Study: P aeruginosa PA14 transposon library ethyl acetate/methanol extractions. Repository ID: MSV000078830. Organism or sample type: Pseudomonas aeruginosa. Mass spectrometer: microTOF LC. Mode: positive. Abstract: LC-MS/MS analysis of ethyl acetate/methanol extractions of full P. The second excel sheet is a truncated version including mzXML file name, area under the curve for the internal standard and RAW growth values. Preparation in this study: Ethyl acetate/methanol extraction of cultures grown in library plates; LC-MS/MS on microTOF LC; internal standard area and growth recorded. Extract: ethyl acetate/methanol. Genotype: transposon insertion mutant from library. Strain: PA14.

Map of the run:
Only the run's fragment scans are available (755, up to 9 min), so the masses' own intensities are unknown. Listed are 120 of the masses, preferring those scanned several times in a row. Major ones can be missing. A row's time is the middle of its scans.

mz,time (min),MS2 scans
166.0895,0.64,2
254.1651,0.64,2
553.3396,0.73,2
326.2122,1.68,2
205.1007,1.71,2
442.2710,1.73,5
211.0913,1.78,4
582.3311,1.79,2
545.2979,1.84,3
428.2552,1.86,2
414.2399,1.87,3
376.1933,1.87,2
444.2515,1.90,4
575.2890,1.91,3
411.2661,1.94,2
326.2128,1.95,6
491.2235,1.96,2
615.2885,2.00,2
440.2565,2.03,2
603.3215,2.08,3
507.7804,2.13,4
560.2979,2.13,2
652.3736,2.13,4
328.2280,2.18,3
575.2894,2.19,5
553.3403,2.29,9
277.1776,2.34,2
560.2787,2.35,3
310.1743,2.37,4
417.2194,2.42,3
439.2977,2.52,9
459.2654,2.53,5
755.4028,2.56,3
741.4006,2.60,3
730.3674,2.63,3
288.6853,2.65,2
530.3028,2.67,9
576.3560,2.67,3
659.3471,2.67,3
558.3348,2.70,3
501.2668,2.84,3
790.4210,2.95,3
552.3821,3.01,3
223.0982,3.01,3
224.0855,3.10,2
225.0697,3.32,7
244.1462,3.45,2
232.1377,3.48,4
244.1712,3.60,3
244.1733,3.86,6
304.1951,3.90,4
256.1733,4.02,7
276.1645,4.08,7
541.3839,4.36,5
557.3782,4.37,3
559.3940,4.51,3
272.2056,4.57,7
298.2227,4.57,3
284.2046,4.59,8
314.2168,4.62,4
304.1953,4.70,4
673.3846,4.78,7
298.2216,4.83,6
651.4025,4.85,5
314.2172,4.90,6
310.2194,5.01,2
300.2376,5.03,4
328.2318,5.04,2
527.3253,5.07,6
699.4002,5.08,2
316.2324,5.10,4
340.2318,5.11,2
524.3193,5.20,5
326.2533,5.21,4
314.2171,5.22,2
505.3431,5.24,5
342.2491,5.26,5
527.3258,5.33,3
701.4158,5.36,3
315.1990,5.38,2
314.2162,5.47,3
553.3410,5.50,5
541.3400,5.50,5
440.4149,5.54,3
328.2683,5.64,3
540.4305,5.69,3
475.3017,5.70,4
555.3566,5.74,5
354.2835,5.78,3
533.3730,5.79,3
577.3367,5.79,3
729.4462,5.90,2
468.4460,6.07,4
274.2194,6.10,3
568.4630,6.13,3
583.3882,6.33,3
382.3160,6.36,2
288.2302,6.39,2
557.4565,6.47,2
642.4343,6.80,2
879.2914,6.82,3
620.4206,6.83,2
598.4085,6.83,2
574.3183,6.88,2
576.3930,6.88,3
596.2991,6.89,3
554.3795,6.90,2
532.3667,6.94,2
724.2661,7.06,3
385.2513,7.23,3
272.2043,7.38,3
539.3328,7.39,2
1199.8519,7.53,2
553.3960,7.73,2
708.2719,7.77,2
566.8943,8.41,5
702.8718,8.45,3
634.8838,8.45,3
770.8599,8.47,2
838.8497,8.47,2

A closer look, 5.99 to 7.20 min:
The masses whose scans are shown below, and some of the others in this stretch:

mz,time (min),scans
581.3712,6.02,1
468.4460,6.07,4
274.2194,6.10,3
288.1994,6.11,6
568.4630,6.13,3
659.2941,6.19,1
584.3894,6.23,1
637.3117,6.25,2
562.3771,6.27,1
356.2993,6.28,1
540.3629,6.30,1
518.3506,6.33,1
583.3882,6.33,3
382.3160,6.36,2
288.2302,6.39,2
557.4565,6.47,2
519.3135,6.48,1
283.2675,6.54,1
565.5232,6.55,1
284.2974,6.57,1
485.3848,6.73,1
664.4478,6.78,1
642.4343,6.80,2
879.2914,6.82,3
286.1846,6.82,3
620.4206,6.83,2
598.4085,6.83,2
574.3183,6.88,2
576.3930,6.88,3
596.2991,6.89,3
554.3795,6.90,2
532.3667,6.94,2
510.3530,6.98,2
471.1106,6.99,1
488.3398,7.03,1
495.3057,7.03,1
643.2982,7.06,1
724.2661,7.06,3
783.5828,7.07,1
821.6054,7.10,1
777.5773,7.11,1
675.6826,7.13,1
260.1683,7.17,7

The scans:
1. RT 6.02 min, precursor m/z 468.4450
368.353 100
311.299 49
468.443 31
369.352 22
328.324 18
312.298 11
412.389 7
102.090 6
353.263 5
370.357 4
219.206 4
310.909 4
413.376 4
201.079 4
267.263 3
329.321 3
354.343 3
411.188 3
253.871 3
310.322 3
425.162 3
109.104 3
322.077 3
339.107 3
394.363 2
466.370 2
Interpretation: [M+H]+ of C29H57NO3; a weak lead is CCCCCCCCCCCCCCCCCC(=O)OCCN1C(C)(C)CC(O)CC1(C)C or something close to it. This scan alone may not settle the call. Confidence 0.56.

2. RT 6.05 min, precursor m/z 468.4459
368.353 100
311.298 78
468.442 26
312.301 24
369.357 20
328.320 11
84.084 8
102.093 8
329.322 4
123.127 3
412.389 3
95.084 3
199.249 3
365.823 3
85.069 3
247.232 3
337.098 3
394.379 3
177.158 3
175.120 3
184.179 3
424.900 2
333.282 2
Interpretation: [M+H]+ of C29H57NO3; a weak lead is CCCCCCCCCCCCCCCCCC(=O)OCCN1C(C)(C)CC(O)CC1(C)C or something close to it.

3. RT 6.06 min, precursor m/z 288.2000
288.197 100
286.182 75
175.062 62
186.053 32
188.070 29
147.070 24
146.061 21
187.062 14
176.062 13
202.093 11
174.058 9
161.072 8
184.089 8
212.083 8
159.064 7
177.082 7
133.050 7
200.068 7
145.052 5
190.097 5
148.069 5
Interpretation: Likely calcium adduct ion: CaC17H30N+. Confidence 0.56.

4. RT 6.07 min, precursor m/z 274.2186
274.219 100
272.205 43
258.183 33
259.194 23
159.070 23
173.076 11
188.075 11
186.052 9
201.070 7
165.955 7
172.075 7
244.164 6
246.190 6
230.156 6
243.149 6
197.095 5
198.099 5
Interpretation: Tentative composition C18H28NO+. This scan alone may not settle the call.

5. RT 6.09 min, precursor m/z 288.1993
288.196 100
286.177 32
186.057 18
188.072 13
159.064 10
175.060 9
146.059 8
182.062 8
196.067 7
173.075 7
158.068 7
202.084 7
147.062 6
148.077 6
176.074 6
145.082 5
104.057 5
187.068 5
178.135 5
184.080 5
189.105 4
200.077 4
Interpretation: Tentative composition C18H26NO2+. This scan alone may not settle the call.

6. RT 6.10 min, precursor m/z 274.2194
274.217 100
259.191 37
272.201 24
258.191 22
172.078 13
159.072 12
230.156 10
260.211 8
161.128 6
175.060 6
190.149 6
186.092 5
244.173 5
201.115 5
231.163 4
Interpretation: Tentative composition C18H28NO+. This scan alone may not settle the call.

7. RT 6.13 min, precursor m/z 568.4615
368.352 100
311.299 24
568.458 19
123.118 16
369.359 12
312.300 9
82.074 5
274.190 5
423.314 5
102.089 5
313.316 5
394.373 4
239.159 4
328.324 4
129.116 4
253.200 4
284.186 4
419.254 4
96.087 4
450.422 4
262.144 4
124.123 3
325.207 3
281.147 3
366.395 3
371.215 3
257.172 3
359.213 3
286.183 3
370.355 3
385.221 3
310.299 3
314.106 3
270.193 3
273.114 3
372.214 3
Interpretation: Assigned product ions: 423.314 C25H43O5+, 368.352 C23H46NO2+, 123.118 C9H15+. C33H62NO6+; most likely C33H61NO6 as [M+H]+. No structure assigned. Confidence 0.84.
Chance of each structure for C33H61NO6 [M+H]+: CCCCCCCCCCCCCCCCCC(=O)OCCN1C(C)(C)CC(OC(=O)CCC(=O)O)CC1(C)C (in silico): 0.22; other: 0.78

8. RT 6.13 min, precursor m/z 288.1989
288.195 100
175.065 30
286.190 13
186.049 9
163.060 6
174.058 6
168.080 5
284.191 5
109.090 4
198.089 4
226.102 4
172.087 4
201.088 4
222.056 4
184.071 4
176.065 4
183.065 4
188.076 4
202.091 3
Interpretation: Tentative composition C18H26NO2+. This scan alone may not settle the call.

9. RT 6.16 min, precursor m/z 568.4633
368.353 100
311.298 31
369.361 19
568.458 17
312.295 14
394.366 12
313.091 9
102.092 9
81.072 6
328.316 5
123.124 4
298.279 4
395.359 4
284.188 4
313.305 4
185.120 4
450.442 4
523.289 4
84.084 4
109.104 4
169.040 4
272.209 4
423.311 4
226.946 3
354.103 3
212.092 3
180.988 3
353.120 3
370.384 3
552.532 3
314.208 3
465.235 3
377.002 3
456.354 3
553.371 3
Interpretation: C33H62NO6+; most likely C33H61NO6 as [M+H]+. No structure assigned. Confidence 0.83.
Chance of each structure for C33H61NO6 [M+H]+: CCCCCCCCCCCCCCCCCC(=O)OCCN1C(C)(C)CC(OC(=O)CCC(=O)O)CC1(C)C (in silico): 0.22; other: 0.78

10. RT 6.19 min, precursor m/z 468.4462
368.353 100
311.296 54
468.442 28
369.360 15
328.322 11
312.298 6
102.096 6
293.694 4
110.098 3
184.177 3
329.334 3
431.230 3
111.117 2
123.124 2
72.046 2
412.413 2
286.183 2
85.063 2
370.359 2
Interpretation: Assigned ions: 368.353 C23H46NO2+, 328.322 C20H42NO2+, 311.296 C20H39O2+. [M+H]+ of C29H57NO3; a weak lead is CCCCCCCCCCCCCCCCCC(=O)OCCN1C(C)(C)CC(O)CC1(C)C or something close to it. Confidence 0.66.

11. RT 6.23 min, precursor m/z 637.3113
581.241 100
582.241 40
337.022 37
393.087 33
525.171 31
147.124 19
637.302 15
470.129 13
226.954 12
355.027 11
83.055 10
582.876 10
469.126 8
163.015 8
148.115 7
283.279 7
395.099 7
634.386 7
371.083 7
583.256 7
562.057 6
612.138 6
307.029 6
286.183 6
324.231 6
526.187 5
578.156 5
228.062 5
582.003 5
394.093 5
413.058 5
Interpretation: Tentative composition C33H51O8P2+. This scan alone may not settle the call.

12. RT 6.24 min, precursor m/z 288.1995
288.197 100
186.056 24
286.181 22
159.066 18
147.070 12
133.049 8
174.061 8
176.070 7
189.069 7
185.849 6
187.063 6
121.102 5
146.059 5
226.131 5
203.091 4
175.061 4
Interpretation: Tentative composition C18H26NO2+. This scan alone may not settle the call.

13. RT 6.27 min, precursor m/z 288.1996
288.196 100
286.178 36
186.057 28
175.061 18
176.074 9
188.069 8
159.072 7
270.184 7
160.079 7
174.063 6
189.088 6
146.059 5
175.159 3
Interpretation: Likely calcium adduct ion: CaC17H30N+. Confidence 0.56.

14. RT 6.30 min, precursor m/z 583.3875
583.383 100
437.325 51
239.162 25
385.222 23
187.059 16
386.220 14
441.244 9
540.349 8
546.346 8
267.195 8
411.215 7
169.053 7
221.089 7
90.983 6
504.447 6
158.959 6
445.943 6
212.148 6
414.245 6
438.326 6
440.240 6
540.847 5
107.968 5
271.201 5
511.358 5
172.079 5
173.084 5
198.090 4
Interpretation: C30H56NaO9+; most likely C30H56O9 as [M+Na]+. No structure assigned. This scan alone may not settle the call. Confidence 0.90.
Chance of each structure for C30H56O9 [M+Na]+: CCCCCCCCCC(CC(=O)O)OC(=O)CC(CCCCCCCCC)OC1OC(C)C(O)C(O)C1O: 0.45; other: 0.55

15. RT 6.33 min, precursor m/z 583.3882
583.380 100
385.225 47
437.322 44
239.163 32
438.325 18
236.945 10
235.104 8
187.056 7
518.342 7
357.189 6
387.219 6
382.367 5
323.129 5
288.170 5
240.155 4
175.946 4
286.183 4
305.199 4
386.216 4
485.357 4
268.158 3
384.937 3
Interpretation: C30H56NaO9+; most likely C30H56O9 as [M+Na]+. No structure assigned. This scan alone may not settle the call. Confidence 0.89.
Chance of each structure for C30H56O9 [M+Na]+: CCCCCCCCCC(CC(=O)O)OC(=O)CC(CCCCCCCCC)OC1OC(C)C(O)C(O)C1O: 0.40; other: 0.60

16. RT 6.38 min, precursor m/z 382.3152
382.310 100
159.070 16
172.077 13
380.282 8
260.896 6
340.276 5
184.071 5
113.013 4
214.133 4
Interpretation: Tentative composition C26H40NO+. This scan alone may not settle the call.

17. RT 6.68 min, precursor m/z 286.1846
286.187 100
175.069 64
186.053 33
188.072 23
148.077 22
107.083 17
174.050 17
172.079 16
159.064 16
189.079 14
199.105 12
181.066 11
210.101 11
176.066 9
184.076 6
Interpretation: Likely calcium adduct ion: CaC17H28N+. This scan alone may not settle the call. Confidence 0.72.

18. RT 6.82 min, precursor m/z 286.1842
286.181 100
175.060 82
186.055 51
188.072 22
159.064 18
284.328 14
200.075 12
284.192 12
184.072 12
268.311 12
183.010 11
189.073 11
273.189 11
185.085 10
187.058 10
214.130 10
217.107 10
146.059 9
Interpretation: Tentative composition C18H24NO2+. This scan alone may not settle the call. Some main peaks are unassigned, so the spectrum may be mixed.

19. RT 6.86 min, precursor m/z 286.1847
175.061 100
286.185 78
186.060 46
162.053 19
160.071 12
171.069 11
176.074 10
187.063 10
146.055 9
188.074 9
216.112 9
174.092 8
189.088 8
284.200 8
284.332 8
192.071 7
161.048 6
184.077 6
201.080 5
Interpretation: Likely calcium adduct ion: CaC15H29NNa+. This scan alone may not settle the call. Confidence 0.61.

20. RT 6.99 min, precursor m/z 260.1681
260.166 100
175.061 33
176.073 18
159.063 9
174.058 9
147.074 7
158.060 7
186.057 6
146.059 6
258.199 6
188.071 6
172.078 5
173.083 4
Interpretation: Likely calcium adduct ion: CaC15H26N+. Confidence 0.68.

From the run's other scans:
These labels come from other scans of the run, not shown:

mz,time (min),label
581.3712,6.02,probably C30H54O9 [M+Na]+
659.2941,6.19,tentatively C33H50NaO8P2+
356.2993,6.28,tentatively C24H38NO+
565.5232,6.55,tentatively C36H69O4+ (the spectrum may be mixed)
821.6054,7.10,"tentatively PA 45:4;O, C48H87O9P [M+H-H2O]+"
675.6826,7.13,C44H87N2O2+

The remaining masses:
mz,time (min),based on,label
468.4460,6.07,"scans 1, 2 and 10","tentatively CCCCCCCCCCCCCCCCCC(=O)OCCN1C(C)(C)CC(O)CC1(C)C or an isomer, C29H57NO3 [M+H]+, usually a lab contaminant"
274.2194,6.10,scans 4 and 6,tentatively C18H28NO+
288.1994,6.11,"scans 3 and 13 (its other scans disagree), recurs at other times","probably a calcium adduct ion (perhaps background, or a peak's tail)"
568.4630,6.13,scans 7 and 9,probably C33H61NO6 [M+H]+
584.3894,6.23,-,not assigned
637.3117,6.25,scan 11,tentatively C33H51O8P2+
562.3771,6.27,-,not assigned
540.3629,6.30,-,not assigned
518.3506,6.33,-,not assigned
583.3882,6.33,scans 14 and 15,probably C30H56O9 [M+Na]+
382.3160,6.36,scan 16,tentatively C26H40NO+
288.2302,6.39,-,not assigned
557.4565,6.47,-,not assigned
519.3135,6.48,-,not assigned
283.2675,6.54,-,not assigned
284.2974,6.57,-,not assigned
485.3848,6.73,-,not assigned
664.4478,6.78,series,"probably a PEG-type polymer or detergent, in a series with steps of C2H4O"
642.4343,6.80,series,"probably a PEG-type polymer or detergent, in a series with steps of C2H4O"
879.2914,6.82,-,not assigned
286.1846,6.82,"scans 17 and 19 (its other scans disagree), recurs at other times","probably a calcium adduct ion (perhaps background, or a peak's tail)"
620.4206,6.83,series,"probably a PEG-type polymer or detergent, in a series with steps of C2H4O"
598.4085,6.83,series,"probably a PEG-type polymer or detergent, in a series with steps of C2H4O"
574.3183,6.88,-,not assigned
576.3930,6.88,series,"probably a PEG-type polymer or detergent, in a series with steps of C2H4O"
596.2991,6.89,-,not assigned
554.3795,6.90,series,"probably a PEG-type polymer or detergent, in a series with steps of C2H4O"
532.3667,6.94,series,"probably a PEG-type polymer or detergent, in a series with steps of C2H4O"
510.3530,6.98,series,"probably a PEG-type polymer or detergent, in a series with steps of C2H4O"
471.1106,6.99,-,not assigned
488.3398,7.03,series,"probably a PEG-type polymer or detergent, in a series with steps of C2H4O"
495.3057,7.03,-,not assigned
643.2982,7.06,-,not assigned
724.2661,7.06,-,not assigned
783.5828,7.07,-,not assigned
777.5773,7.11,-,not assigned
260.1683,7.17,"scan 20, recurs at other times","probably a calcium adduct ion (perhaps background, or a peak's tail)"